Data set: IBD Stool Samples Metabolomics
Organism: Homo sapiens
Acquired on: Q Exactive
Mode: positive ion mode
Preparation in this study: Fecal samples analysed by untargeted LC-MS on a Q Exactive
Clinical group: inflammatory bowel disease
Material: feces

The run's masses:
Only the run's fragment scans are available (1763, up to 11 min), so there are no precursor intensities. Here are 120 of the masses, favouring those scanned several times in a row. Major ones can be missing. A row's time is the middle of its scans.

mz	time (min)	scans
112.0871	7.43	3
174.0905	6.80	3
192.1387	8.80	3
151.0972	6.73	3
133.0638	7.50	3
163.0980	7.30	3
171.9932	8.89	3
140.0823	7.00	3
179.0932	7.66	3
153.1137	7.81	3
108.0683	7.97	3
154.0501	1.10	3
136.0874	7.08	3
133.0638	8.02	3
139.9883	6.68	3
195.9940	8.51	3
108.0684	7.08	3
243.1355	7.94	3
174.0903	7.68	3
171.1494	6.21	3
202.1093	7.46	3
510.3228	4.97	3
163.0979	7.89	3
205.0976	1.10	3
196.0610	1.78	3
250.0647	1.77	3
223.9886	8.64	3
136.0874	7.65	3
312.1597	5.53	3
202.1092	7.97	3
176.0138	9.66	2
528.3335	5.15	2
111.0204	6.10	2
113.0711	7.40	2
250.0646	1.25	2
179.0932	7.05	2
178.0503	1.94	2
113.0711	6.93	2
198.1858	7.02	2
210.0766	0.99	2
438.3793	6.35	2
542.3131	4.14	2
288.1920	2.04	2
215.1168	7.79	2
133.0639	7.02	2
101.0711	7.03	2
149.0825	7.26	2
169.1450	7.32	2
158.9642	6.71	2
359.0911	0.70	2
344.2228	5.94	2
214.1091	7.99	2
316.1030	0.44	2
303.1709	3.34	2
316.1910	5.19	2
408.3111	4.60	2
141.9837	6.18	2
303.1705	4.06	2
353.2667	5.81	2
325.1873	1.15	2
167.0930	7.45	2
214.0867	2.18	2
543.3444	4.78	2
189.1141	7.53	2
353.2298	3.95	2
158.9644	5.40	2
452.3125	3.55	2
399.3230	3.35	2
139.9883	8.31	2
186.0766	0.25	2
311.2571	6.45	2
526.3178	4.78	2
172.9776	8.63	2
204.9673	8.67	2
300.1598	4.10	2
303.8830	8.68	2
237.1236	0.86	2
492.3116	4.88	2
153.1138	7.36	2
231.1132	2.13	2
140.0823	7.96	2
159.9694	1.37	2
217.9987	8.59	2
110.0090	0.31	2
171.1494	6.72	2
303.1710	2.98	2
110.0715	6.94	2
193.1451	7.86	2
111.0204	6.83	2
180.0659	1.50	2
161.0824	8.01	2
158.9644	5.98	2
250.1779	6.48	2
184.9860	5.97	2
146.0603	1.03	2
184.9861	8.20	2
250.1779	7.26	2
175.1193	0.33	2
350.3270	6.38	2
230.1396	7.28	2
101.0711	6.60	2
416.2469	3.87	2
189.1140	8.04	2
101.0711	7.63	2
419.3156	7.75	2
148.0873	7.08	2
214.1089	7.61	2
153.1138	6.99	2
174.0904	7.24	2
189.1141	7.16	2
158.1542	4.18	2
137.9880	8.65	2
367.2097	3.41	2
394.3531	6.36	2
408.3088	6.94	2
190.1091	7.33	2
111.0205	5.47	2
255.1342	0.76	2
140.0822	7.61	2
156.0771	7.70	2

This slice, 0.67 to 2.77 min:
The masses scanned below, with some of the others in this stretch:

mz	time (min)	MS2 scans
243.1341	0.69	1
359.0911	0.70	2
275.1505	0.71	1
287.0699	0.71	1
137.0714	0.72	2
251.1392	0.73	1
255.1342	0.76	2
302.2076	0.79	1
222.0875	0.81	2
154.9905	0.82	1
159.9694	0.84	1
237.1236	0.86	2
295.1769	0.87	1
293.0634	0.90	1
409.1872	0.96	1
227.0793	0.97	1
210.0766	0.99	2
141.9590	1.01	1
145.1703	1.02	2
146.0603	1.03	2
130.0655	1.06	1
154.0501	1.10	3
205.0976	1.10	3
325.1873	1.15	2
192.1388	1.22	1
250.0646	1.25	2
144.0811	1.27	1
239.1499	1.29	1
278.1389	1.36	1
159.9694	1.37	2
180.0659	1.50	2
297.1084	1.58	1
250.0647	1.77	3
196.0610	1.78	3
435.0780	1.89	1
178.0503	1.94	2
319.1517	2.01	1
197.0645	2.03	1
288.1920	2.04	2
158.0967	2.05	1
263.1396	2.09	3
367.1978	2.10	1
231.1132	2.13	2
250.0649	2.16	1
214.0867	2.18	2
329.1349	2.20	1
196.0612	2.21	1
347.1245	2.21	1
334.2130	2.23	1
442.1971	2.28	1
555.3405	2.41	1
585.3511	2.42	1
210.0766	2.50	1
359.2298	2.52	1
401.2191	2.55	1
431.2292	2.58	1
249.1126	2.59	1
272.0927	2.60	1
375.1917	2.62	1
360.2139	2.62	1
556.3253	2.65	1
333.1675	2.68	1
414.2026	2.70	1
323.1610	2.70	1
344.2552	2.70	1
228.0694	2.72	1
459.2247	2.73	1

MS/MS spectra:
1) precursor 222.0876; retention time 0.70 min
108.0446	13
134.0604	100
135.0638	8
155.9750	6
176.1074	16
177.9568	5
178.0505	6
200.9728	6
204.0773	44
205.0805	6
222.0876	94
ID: Composition C10H12N3O3+; not identified further. Confidence 0.94.
Annotated peaks: 108.0446 = C6H6NO+ loss of C4H6N2O2; 134.0604 = C8H8NO+ loss of C2H4N2O2; 178.0505 = C9H8NO3+ loss of CH4N2; 204.0773 = C10H10N3O2+ loss of H2O; 222.0876 = C10H12N3O3+ precursor
Candidates for C10H11N3O3 [M+H]+, with the chance of each: phorbatopsin B, NC1=NC(=O)C(C(O)c2ccc(O)cc2)N1: 17%; CN1C(=Cc2ccc(CO)o2)C(=O)N=C1N (in silico): 3%; not listed: 80%

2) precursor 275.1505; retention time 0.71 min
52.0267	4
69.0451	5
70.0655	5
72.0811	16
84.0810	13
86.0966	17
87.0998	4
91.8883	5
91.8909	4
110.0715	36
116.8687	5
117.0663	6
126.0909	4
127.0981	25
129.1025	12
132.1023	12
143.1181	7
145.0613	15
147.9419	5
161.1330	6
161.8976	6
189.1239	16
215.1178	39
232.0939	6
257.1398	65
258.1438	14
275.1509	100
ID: Composition C14H19N4O2+; not identified further. Confidence 0.97.
Annotated peaks: 69.0451 = C3H5N2+; 70.0655 = C4H8N+; 72.0811 = C4H10N+; 84.0810 = C5H10N+ loss of C9H9N3O2; 86.0966 = C5H12N+ loss of C9H7N3O2; 110.0715 = C5H8N3+ loss of C9H11NO2; 117.0663 = C4H9N2O2+ loss of C10H10N2; 126.0909 = C7H12NO+ loss of C7H7N3O; 127.0981 = C5H11N4+ loss of C9H8O2; 129.1025 = C6H13N2O+ loss of C8H6N2O; 132.1023 = C6H14NO2+ loss of C8H5N3; 143.1181 = C7H15N2O+ loss of C7H4N2O; 161.1330 = C12H17+ loss of C2H2N4O2; 215.1178 = C13H15N2O+ loss of CH4N2O; 257.1398 = C14H17N4O+ loss of H2O; 275.1509 = C14H19N4O2+ precursor

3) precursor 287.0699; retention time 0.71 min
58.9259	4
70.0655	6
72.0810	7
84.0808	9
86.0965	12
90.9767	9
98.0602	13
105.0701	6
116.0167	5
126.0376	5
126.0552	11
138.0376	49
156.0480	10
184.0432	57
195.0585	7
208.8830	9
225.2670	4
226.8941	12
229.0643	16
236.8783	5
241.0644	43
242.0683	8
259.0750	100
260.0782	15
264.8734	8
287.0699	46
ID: C11H15N2O5S+; most likely C11H14N2O5S as [M+H]+. No structure assigned. Confidence 0.74.
Annotated peaks: 70.0655 = C4H8N+; 72.0810 = C4H10N+; 84.0808 = C5H10N+; 86.0965 = C5H12N+; 98.0602 = C5H8NO+ loss of C6H7NO4S; 105.0701 = C8H9+ loss of C3H6N2O5S; 116.0167 = C4H6NOS+ loss of C7H9NO4; 126.0376 = C6H8NS+ loss of C5H7NO5; 126.0552 = C6H8NO2+ loss of C5H7NO3S; 138.0376 = C7H8NS+ loss of C4H7NO5; 156.0480 = C7H10NOS+ loss of C4H5NO4; 184.0432 = C8H10NO2S+ loss of C3H5NO3; 195.0585 = C9H11N2OS+ loss of C2H4O4; 229.0643 = C9H13N2O3S+ loss of C2H2O2; 241.0644 = C10H13N2O3S+ loss of CH2O2; 259.0750 = C10H15N2O4S+ loss of CO; 287.0699 = C11H15N2O5S+ precursor

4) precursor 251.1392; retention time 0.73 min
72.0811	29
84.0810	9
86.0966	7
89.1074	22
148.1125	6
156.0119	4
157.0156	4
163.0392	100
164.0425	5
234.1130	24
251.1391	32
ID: Formula C13H18N2O3, ion [M+H]+. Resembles Caffeoyl putrescin (c1(C=CC(=O)NCCCCN)ccc(O)c(O)c1) but not peak for peak; possibly an isomer.
Annotated peaks: 72.0811 = C4H10N+ loss of C9H9NO3; 89.1074 = C4H13N2+ loss of C9H6O3; 163.0392 = C9H7O3+ loss of C4H12N2; 234.1130 = C13H16NO3+ loss of NH3; 251.1391 = C13H19N2O3+ precursor

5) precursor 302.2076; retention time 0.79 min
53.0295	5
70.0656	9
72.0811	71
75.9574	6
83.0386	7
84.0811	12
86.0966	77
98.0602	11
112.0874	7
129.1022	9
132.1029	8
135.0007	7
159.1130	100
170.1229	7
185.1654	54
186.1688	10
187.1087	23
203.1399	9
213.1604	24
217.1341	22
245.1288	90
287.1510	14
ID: C14H28N3O4+; most likely C14H27N3O4 as [M+H]+. No structure assigned. Confidence 0.91.
Annotated peaks: 70.0656 = C4H8N+; 72.0811 = C4H10N+; 84.0811 = C5H10N+; 86.0966 = C5H12N+; 98.0602 = C5H8NO+; 112.0874 = C5H10N3+ loss of C9H18O4; 129.1022 = C6H13N2O+ loss of C8H15NO3; 132.1029 = C6H14NO2+ loss of C8H14N2O2; 159.1130 = C7H15N2O2+ loss of C7H13NO2; 185.1654 = C10H21N2O+ loss of C4H7NO3; 187.1087 = C8H15N2O3+ loss of C6H13NO; 203.1399 = C9H19N2O3+ loss of C5H9NO; 213.1604 = C11H21N2O2+ loss of C3H7NO2; 217.1341 = C13H17N2O+

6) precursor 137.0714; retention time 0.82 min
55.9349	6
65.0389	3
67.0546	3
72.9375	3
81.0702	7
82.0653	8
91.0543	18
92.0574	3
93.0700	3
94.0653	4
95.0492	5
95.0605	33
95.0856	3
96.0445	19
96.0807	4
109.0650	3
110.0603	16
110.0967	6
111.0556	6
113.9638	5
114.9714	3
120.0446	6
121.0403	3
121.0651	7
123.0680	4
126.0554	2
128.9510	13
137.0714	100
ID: Composition C7H9N2O+; not identified further. Confidence 0.91.
Annotated peaks: 65.0389 = C5H5+ loss of C2H4N2O; 67.0546 = C5H7+ loss of C2H2N2O; 81.0702 = C6H9+ loss of CN2O; 82.0653 = C5H8N+ loss of C2HNO; 94.0653 = C6H8N+ loss of HNCO; 95.0492 = C6H7O+ loss of CH2N2; 95.0605 = C5H7N2+ loss of C2H2O; 96.0445 = C5H6NO+ loss of C2H3N; 110.0603 = C6H8NO+ loss of HCN; 111.0556 = C5H7N2O+ loss of C2H2; 120.0446 = C7H6NO+ loss of NH3; 121.0403 = C6H5N2O+ loss of CH4; 137.0714 = C7H9N2O+ precursor

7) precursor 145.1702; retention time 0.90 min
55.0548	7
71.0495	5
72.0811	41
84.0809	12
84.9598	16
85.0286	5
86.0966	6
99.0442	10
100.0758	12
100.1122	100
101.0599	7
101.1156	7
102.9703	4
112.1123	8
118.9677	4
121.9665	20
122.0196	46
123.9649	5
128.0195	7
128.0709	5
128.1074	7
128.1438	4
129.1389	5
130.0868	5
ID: C8H21N2+; most likely C8H20N2 as [M+H]+. No structure assigned. Confidence 0.92.
Annotated peaks: 55.0548 = C4H7+; 72.0811 = C4H10N+ loss of C4H11N; 86.0966 = C5H12N+ loss of C3H9N; 100.1122 = C6H14N+ loss of C2H7N; 128.1438 = C8H18N+ loss of NH3; 129.1389 = C7H17N2+ loss of CH4

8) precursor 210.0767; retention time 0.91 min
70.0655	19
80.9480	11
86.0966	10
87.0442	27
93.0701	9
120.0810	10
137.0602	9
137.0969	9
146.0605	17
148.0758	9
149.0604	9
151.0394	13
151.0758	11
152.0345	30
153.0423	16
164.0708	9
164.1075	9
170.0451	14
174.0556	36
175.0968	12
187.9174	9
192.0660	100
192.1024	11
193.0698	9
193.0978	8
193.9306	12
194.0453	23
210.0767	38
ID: C10H12NO4+; most likely C10H11NO4 as [M+H]+. No structure assigned. Confidence 0.85.
Annotated peaks: 70.0655 = C4H8N+ loss of C6H4O4; 87.0442 = C4H7O2+ loss of C6H5NO2; 93.0701 = C7H9+ loss of C3H3NO4; 120.0810 = C8H10N+ loss of C2H2O4; 137.0602 = C8H9O2+ loss of C2H3NO2; 146.0605 = C9H8NO+ loss of CH2O2 + H2O; 148.0758 = C9H10NO+ loss of CH2O3; 149.0604 = C9H9O2+ loss of CH3NO2; 151.0394 = C8H7O3+ loss of C2H5NO; 151.0758 = C9H11O2+ loss of CHNO2; 152.0345 = C7H6NO3+ loss of C3H6O; 153.0423 = C7H7NO3+•; 164.0708 = C9H10NO2+ loss of CH2O2; 170.0451 = C7H8NO4+ loss of C3H4; 174.0556 = C10H8NO2+ loss of 2 H2O; 192.0660 = C10H10NO3+ loss of H2O; 194.0453 = C9H8NO4+ loss of CH4; 210.0767 = C10H12NO4+ precursor
Candidates for C10H11NO4 [M+H]+, with the chance of each: CC(=O)CNc1cc(C(=O)O)ccc1O: 13%; not listed: 87%

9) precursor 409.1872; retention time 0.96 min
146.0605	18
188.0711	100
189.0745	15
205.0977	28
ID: Composition C22H25N4O4+; not identified further. Confidence 0.99.
Annotated peaks: 146.0605 = C9H8NO+; 188.0711 = C11H10NO2+; 205.0977 = C11H13N2O2+

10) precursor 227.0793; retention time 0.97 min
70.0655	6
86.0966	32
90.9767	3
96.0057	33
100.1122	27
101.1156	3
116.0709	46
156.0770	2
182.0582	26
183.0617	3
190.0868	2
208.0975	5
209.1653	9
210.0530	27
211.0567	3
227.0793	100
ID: [M+Na]+ of C11H12N2O2, probably Tryptophan, NC(Cc1c[nH]c2ccccc12)C(=O)O. Confidence 0.82.
Annotated peaks: 70.0655 = C4H8N+ loss of C7H4NNaO2; 96.0057 = C2H3NNaO2+ loss of C9H9N; 116.0709 = C5H10NO2+ loss of C6H2NNa; 182.0582 = C10H9NNaO+ loss of CH3NO; 190.0868 = C11H12NO2+ loss of NNa; 210.0530 = C11H9NNaO2+ loss of NH3; 227.0793 = C11H12N2NaO2+ precursor
Candidates for C11H12N2O2 [M+Na]+, with the chance of each: Tryptophan, NC(Cc1c[nH]c2ccccc12)C(=O)O: 82%; not listed: 18%

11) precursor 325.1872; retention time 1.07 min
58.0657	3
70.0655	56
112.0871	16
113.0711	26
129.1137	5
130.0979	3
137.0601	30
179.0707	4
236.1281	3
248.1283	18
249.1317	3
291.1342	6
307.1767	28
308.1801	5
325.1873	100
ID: Composition C15H25N4O4+; not identified further. Confidence 0.98.
Annotated peaks: 58.0657 = C3H8N+; 70.0655 = C4H8N+; 112.0871 = C5H10N3+; 113.0711 = C5H9N2O+; 129.1137 = C5H13N4+ loss of C10H12O4; 130.0979 = C5H12N3O+ loss of C10H13NO3; 137.0601 = C8H9O2+ loss of C7H16N4O2; 179.0707 = C10H11O3+ loss of C5H14N4O; 236.1281 = C13H18NO3+ loss of C2H7N3O; 248.1283 = C14H18NO3+ loss of CH7N3O; 307.1767 = C15H23N4O3+ loss of H2O; 325.1873 = C15H25N4O4+ precursor
Candidates for C15H24N4O4 [M+H]+, with the chance of each: COc1cc(CCC(=O)NCCC(O)CNC(=N)N)ccc1O (in silico): 13%; not listed: 87%

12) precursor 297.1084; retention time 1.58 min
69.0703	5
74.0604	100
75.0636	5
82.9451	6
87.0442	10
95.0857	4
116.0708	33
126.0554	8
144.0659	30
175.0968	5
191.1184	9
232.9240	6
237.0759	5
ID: C13H17N2O6+; most likely C13H16N2O6 as [M+H]+. No structure assigned. Confidence 0.93.
Annotated peaks: 69.0703 = C5H9+; 74.0604 = C3H8NO+; 87.0442 = C4H7O2+; 95.0857 = C7H11+; 116.0708 = C5H10NO2+ loss of C8H7NO4; 126.0554 = C6H8NO2+ loss of C7H9NO4; 144.0659 = C6H10NO3+ loss of C7H7NO3; 191.1184 = C11H15N2O+ loss of C2H2O5; 237.0759 = C12H13O5+ loss of CH4N2O

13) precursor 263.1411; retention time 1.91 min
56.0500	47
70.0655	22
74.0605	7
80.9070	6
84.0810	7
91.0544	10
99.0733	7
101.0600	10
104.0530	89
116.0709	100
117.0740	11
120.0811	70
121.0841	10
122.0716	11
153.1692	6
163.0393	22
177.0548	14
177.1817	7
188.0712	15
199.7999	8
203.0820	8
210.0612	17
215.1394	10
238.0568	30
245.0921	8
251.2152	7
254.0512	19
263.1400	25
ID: Low-mass fragments fit 120.0811 C8H10N+, 116.0709 C5H10NO2+, 101.0600 C5H9O2+, 91.0544 C7H7+, 84.0810 C5H10N+, 74.0605 C3H8NO+, 70.0655 C4H8N+, 56.0500 C3H6N+. Possible markers: 120.0811 (phenylalanine immonium), 70.0655 (proline immonium). No confident formula. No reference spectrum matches.

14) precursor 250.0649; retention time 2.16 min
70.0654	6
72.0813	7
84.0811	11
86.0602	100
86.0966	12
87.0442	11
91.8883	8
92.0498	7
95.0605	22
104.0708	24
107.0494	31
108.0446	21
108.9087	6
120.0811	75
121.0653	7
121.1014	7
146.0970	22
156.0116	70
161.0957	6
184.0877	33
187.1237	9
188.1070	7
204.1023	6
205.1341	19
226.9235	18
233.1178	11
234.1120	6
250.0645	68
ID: [M+H]+ of C11H11N3O2S; best candidate, uncertain: Sulfapyridine, Nc1ccc(S(=O)(=O)Nc2ccccn2)cc1. Confidence 0.56.
Annotated peaks: 70.0654 = C4H8N+ loss of C7H4N2O2S; 86.0602 = C4H8NO+ loss of C7H4N2OS; 87.0442 = C4H7O2+ loss of C7H5N3S; 92.0498 = C6H6N+ loss of C5H6N2O2S; 95.0605 = C5H7N2+ loss of C6H5NO2S; 107.0494 = C7H7O+ loss of C4H5N3OS; 108.0446 = C6H6NO+ loss of C5H6N2OS; 120.0811 = C8H10N+ loss of C3H2N2O2S; 121.0653 = C8H9O+ loss of C3H3N3OS; 146.0970 = C10H12N+ loss of CN2O2S; 156.0116 = C6H6NO2S+ loss of C5H6N2; 184.0877 = C11H10N3+ loss of H2O2S; 250.0645 = C11H12N3O2S+ precursor
Candidates for C11H11N3O2S [M+H]+, with the chance of each: Sulfapyridine, Nc1ccc(S(=O)(=O)Nc2ccccn2)cc1: 56%; not listed: 44%

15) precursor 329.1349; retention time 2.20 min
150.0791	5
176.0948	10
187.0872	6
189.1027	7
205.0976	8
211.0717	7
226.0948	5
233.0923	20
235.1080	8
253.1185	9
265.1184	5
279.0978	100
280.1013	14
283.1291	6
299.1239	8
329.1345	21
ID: C14H21N2O7+; most likely C14H20N2O7 as [M+H]+. No structure assigned. Confidence 0.96.
Annotated peaks: 176.0948 = C10H12N2O+•; 187.0872 = C11H11N2O+; 189.1027 = C11H13N2O+ loss of C3H8O6; 205.0976 = C11H13N2O2+ loss of C3H8O5; 211.0717 = C9H11N2O4+ loss of C5H10O3; 233.0923 = C12H13N2O3+; 235.1080 = C12H15N2O3+ loss of C2H6O4; 253.1185 = C12H17N2O4+ loss of C2H4O3; 265.1184 = C13H17N2O4+ loss of CH2O2 + H2O; 279.0978 = C13H15N2O5+; 283.1291 = C13H19N2O5+ loss of CH2O2; 299.1239 = C13H19N2O6+ loss of CH2O; 329.1345 = C14H21N2O7+ precursor
Candidates for C14H20N2O7 [M+H]+, with the chance of each: CC=C(NC1=C(OC)C(=NCC(=O)O)CC(O)(CO)C1)C(=O)O: 21%; COC1=C(NC(C(=O)O)C(C)O)C=C(CO)CC1=NCC(=O)O (in silico): 7%; not listed: 72%

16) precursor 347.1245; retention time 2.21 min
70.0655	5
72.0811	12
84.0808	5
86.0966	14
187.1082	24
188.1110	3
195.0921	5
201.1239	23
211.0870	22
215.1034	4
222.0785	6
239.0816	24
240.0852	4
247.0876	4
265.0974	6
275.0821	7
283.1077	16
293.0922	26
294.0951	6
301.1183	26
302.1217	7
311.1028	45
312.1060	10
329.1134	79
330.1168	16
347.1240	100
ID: Best ion formula, uncertain: C17H19N2O6+. Confidence 0.69.
Annotated peaks: 70.0655 = C4H8N+; 72.0811 = C4H10N+; 84.0808 = C5H10N+; 86.0966 = C5H12N+; 195.0921 = C13H11N2+ loss of C4H8O6; 211.0870 = C13H11N2O+ loss of C4H8O5; 215.1034 = C9H15N2O4+ loss of C8H4O2; 239.0816 = C14H11N2O2+ loss of C3H8O4; 247.0876 = C16H11N2O+; 265.0974 = C16H13N2O2+; 275.0821 = C17H11N2O2+; 283.1077 = C16H15N2O3+ loss of CH2O2 + H2O; 293.0922 = C17H13N2O3+ loss of 3 H2O; 301.1183 = C16H17N2O4+ loss of CH2O2; 311.1028 = C17H15N2O4+ loss of 2 H2O; 329.1134 = C17H17N2O5+ loss of H2O; 347.1240 = C17H19N2O6+ precursor
Candidates for C17H18N2O6 [M+H]+, with the chance of each: O=C(O)c1cc2c([nH]c3ccccc32)c(C(O)CC(O)C(O)CO)n1 (in silico): 11%; not listed: 89%

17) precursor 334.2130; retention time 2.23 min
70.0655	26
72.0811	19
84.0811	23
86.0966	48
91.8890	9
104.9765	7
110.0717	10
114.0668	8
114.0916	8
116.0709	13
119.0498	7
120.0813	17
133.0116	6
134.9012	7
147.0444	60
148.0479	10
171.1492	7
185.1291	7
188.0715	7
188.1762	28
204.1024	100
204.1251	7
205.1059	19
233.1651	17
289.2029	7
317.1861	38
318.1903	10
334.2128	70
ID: C18H28N3O3+; most likely C18H27N3O3 as [M+H]+. No structure assigned. Confidence 0.94.
Annotated peaks: 70.0655 = C4H8N+; 72.0811 = C4H10N+; 84.0811 = C5H10N+; 86.0966 = C5H12N+; 110.0717 = C5H8N3+; 114.0668 = C4H8N3O+; 114.0916 = C6H12NO+; 116.0709 = C5H10NO2+; 119.0498 = C8H7O+; 120.0813 = C8H10N+; 147.0444 = C9H7O2+ loss of C9H21N3O; 171.1492 = C9H19N2O+ loss of C9H9NO2; 185.1291 = C9H17N2O2+ loss of C9H11NO; 188.0715 = C11H10NO2+ loss of C7H18N2O; 188.1762 = C9H22N3O+ loss of C9H6O2; 204.1024 = C12H14NO2+ loss of C6H14N2O; 233.1651 = C14H21N2O+ loss of C4H7NO2; 317.1861 = C18H25N2O3+ loss of NH3; 334.2128 = C18H28N3O3+ precursor
Candidates for C18H27N3O3 [M+H]+, with the chance of each: CC(=O)NCCCCNCCCNC(=O)C=Cc1ccc(O)cc1 (in silico): 12%; CC(=O)NCCCNCCCCNC(=O)C=Cc1ccc(O)cc1 (in silico): 8%; not listed: 80%

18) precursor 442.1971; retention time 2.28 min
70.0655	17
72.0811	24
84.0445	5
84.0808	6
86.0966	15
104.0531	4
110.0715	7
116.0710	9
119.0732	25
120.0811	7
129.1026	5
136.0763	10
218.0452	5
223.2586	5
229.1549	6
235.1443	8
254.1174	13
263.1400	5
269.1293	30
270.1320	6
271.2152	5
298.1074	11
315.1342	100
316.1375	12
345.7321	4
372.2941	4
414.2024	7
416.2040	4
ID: C23H28N3O6+; most likely C23H27N3O6 as [M+H]+. No structure assigned. Confidence 0.96. Class: Carboxylic acids and derivatives.
Annotated peaks: 70.0655 = C4H8N+; 72.0811 = C4H10N+; 84.0445 = C4H6NO+; 84.0808 = C5H10N+; 86.0966 = C5H12N+; 110.0715 = C5H8N3+; 116.0710 = C5H10NO2+; 119.0732 = C8H9N+•; 120.0811 = C8H10N+; 129.1026 = C6H13N2O+; 136.0763 = C8H10NO+; 218.0452 = C11H8NO4+; 229.1549 = C11H21N2O3+; 235.1443 = C13H19N2O2+; 254.1174 = C16H16NO2+ loss of C7H12N2O4; 263.1400 = C14H19N2O3+ loss of C9H9NO3; 269.1293 = C16H17N2O2+ loss of C7H11NO4; 298.1074 = C17H16NO4+ loss of C6H12N2O2; 315.1342 = C17H19N2O4+ loss of C6H9NO2; 414.2024 = C22H28N3O5+ loss of CO
Candidates for C23H27N3O6 [M+H]+, with the chance of each: CC(C)C1NC(=O)C(N)Cc2ccc(O)c(c2)Oc2ccc(cc2)CC(C(=O)O)NC1=O (in silico): 17%; CCCC1NC(=O)C(N)Cc2ccc(O)c(c2)Oc2ccc(cc2)CC(C(=O)O)NC1=O (in silico): 3%; not listed: 80%

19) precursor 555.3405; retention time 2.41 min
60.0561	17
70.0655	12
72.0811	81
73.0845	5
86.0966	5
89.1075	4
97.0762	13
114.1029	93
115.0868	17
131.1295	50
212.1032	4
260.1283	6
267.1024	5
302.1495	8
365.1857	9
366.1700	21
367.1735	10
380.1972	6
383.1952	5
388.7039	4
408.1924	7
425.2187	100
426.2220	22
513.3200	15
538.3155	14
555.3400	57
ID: Mass differences fit NH3 to 538.3155. Low-mass fragments fit 131.1295 C5H15N4+, 115.0868 C5H11N2O+, 114.1029 C5H12N3+, 97.0762 C5H9N2+, 86.0966 C5H12N+, 72.0811 C4H10N+, 70.0655 C4H8N+. Tentative formulas, best first: C25H44FN8O5+ 0.45. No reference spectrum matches.

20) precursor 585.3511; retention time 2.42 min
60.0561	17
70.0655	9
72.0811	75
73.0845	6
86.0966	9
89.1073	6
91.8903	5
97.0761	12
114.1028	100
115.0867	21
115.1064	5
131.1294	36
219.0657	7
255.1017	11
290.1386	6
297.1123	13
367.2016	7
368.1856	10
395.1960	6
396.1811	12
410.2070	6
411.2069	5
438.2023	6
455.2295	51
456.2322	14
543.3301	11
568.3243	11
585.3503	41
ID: C29H45N8O5+; most likely C29H44N8O5 as [M+H]+. No structure assigned. Confidence 0.73.
Annotated peaks: 70.0655 = C4H8N+; 72.0811 = C4H10N+; 86.0966 = C5H12N+; 89.1073 = C4H13N2+; 97.0761 = C5H9N2+; 114.1028 = C5H12N3+; 115.0867 = C5H11N2O+; 131.1294 = C5H15N4+; 219.0657 = C12H11O4+; 255.1017 = C16H15O3+; 290.1386 = C16H20NO4+; 297.1123 = C18H17O4+; 367.2016 = C22H27N2O3+; 368.1856 = C22H26NO4+; 396.1811 = C23H26NO5+ loss of C6H19N7; 438.2023 = C24H28N3O5+ loss of C5H17N5; 455.2295 = C24H31N4O5+ loss of C5H14N4; 543.3301 = C28H43N6O5+ loss of CH2N2; 568.3243 = C29H42N7O5+ loss of NH3; 585.3503 = C29H45N8O5+ precursor

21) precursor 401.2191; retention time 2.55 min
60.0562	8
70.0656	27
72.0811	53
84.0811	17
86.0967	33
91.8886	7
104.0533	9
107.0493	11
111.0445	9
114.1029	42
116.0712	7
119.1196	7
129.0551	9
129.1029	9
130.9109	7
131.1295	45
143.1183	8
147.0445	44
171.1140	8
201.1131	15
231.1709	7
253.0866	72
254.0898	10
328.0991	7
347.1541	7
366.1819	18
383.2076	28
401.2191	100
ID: Best ion formula, uncertain: C21H29N4O4+. Confidence 0.53.
Annotated peaks: 70.0656 = C4H8N+; 72.0811 = C4H10N+; 84.0811 = C5H10N+; 86.0967 = C5H12N+; 107.0493 = C7H7O+; 111.0445 = C6H7O2+; 114.1029 = C5H12N3+; 116.0712 = C5H10NO2+; 129.0551 = C6H9O3+; 129.1029 = C6H13N2O+; 131.1295 = C5H15N4+; 143.1183 = C7H15N2O+; 147.0445 = C9H7O2+; 171.1140 = C8H15N2O2+; 231.1709 = C11H23N2O3+ loss of C10H6N2O; 253.0866 = C16H13O3+ loss of C5H16N4O; 366.1819 = C21H24N3O3+ loss of H2O + NH3; 383.2076 = C21H27N4O3+ loss of H2O; 401.2191 = C21H29N4O4+ precursor

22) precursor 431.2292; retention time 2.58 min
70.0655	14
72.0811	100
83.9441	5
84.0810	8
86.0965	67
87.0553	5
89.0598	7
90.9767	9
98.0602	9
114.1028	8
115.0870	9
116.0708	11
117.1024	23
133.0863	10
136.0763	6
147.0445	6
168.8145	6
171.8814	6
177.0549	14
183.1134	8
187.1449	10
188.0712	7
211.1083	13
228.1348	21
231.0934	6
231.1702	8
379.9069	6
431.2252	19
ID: Best ion formula, uncertain: C22H31N4O5+. Confidence 0.80.
Annotated peaks: 70.0655 = C4H8N+; 72.0811 = C4H10N+; 84.0810 = C5H10N+; 86.0965 = C5H12N+; 87.0553 = C3H7N2O+; 98.0602 = C5H8NO+; 114.1028 = C5H12N3+; 115.0870 = C5H11N2O+; 116.0708 = C5H10NO2+; 117.1024 = C5H13N2O+; 136.0763 = C8H10NO+; 147.0445 = C9H7O2+; 177.0549 = C10H9O3+; 183.1134 = C9H15N2O2+; 187.1449 = C9H19N2O2+; 188.0712 = C11H10NO2+; 211.1083 = C10H15N2O3+; 228.1348 = C10H18N3O3+; 231.1702 = C11H23N2O3+; 431.2252 = C22H31N4O5+ precursor

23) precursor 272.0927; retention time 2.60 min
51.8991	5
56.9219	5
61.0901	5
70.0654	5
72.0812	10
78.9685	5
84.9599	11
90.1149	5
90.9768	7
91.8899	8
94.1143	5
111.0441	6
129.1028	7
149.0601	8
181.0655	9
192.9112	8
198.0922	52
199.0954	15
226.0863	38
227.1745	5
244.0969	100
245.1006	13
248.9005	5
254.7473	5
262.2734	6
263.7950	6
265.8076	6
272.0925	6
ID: Mass differences fit CO to 244.0969, CH2O2 to 226.0863, C2H2O3 to 198.0922. Tentative formulas, best first: C15H14NO4+ 0.76. Top candidate: [M+H]+ of C15H13NO4. Under C15H14NO4+: peaks explained: 244.0969 C14H14NO3+, 226.0863 C14H12NO2+, 198.0922 C13H12NO+, 181.0655 C13H9O+, 149.0601 C9H9O2+, 111.0441 C6H7O2+, 70.0654 C4H8N+. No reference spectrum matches.

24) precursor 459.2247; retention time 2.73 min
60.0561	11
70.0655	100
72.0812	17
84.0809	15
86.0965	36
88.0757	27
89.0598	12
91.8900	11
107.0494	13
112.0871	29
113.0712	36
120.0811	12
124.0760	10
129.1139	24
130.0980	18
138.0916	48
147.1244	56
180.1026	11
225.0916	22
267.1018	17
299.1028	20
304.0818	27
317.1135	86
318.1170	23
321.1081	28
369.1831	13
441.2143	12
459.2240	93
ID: Best ion formula, uncertain: C23H31N4O6+. Confidence 0.55.
Annotated peaks: 70.0655 = C4H8N+; 72.0812 = C4H10N+; 84.0809 = C5H10N+; 86.0965 = C5H12N+; 88.0757 = C4H10NO+; 107.0494 = C7H7O+; 112.0871 = C5H10N3+; 113.0712 = C5H9N2O+; 120.0811 = C8H10N+; 124.0760 = C7H10NO+; 129.1139 = C5H13N4+; 130.0980 = C5H12N3O+; 138.0916 = C8H12NO+; 147.1244 = C5H15N4O+; 180.1026 = C10H14NO2+; 225.0916 = C15H13O2+; 267.1018 = C17H15O3+ loss of C6H16N4O3; 299.1028 = C16H15N2O4+ loss of C7H16N2O2; 304.0818 = C15H14NO6+ loss of C8H17N3; 317.1135 = C16H17N2O5+ loss of C7H14N2O; 321.1081 = C15H17N2O6+ loss of C8H14N2; 441.2143 = C23H29N4O5+ loss of H2O; 459.2240 = C23H31N4O6+ precursor

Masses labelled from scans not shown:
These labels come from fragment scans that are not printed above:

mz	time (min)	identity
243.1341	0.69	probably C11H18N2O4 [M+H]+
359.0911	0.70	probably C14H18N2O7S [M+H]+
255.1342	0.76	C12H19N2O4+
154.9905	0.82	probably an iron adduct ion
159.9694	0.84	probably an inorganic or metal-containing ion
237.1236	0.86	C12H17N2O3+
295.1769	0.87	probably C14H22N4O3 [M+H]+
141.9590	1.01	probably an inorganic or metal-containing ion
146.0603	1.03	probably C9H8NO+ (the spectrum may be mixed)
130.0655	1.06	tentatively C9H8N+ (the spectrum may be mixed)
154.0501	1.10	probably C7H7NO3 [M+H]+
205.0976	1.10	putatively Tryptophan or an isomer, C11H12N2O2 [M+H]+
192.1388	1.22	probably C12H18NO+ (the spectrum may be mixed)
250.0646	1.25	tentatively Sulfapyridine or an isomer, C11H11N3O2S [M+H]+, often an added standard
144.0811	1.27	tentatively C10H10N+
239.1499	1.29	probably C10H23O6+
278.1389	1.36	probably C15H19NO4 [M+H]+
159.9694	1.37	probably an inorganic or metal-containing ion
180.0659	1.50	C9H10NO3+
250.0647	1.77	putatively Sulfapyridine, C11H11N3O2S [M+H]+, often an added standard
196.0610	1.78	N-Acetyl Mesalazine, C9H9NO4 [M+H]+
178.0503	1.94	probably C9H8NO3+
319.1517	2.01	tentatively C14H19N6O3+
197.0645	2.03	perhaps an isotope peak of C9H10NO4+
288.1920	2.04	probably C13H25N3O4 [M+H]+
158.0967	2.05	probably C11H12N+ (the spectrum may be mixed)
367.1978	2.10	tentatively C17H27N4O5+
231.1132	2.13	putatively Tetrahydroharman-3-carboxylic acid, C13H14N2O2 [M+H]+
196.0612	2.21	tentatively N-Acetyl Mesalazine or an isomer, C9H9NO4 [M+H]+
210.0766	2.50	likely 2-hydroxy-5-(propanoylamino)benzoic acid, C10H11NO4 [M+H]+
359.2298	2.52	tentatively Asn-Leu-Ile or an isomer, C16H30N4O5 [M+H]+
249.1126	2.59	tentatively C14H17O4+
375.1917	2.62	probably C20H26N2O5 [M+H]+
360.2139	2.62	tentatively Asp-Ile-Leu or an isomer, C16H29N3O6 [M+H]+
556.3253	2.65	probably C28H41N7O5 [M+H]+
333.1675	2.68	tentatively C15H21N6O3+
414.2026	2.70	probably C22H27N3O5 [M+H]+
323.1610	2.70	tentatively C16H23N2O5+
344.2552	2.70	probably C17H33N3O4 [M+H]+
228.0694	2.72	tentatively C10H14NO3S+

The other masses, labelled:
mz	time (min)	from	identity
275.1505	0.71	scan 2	C14H19N4O2+
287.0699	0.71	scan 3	probably C11H14N2O5S [M+H]+
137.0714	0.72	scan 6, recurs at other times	C7H9N2O+ (perhaps background, or a peak's tail)
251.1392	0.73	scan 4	tentatively Caffeoyl putrescin or an isomer, C13H18N2O3 [M+H]+
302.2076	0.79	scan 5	probably C14H27N3O4 [M+H]+
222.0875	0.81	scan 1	C10H12N3O3+
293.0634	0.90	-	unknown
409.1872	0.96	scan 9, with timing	probably [2M+H]+ of the molecule that gives 227.0793 (likely Tryptophan)
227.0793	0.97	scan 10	likely Tryptophan, C11H12N2O2 [M+Na]+
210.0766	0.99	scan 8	probably C10H11NO4 [M+H]+
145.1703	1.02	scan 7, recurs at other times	probably C8H20N2 [M+H]+ (perhaps background, or a peak's tail)
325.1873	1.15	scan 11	C15H25N4O4+
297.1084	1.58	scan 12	probably C13H16N2O6 [M+H]+
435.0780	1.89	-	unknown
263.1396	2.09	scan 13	unknown
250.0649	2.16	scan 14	tentatively Sulfapyridine, C11H11N3O2S [M+H]+, often an added standard
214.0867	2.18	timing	probably [M+H-NH3]+ of the molecule that gives 231.1132 (putatively Tetrahydroharman-3-carboxylic acid)
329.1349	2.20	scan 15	probably C14H20N2O7 [M+H]+
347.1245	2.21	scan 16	tentatively C17H19N2O6+
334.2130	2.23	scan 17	probably C18H27N3O3 [M+H]+
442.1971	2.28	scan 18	probably C23H27N3O6 [M+H]+
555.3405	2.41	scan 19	unknown
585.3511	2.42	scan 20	probably C29H44N8O5 [M+H]+
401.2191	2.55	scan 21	tentatively C21H29N4O4+
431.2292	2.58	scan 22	tentatively C22H31N4O5+
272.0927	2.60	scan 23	unknown
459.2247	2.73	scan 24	tentatively C23H31N4O6+

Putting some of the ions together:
- At 0.97 min, 2 masses probably come from one molecule, likely Tryptophan (C11H12N2O2): 227.0793 [M+Na]+ and 409.1872 [2M+H]+.
- At 2.13 min, 2 masses probably come from one molecule, putatively Tetrahydroharman-3-carboxylic acid (C13H14N2O2): 231.1132 [M+H]+ and 214.0867 [M+H-NH3]+.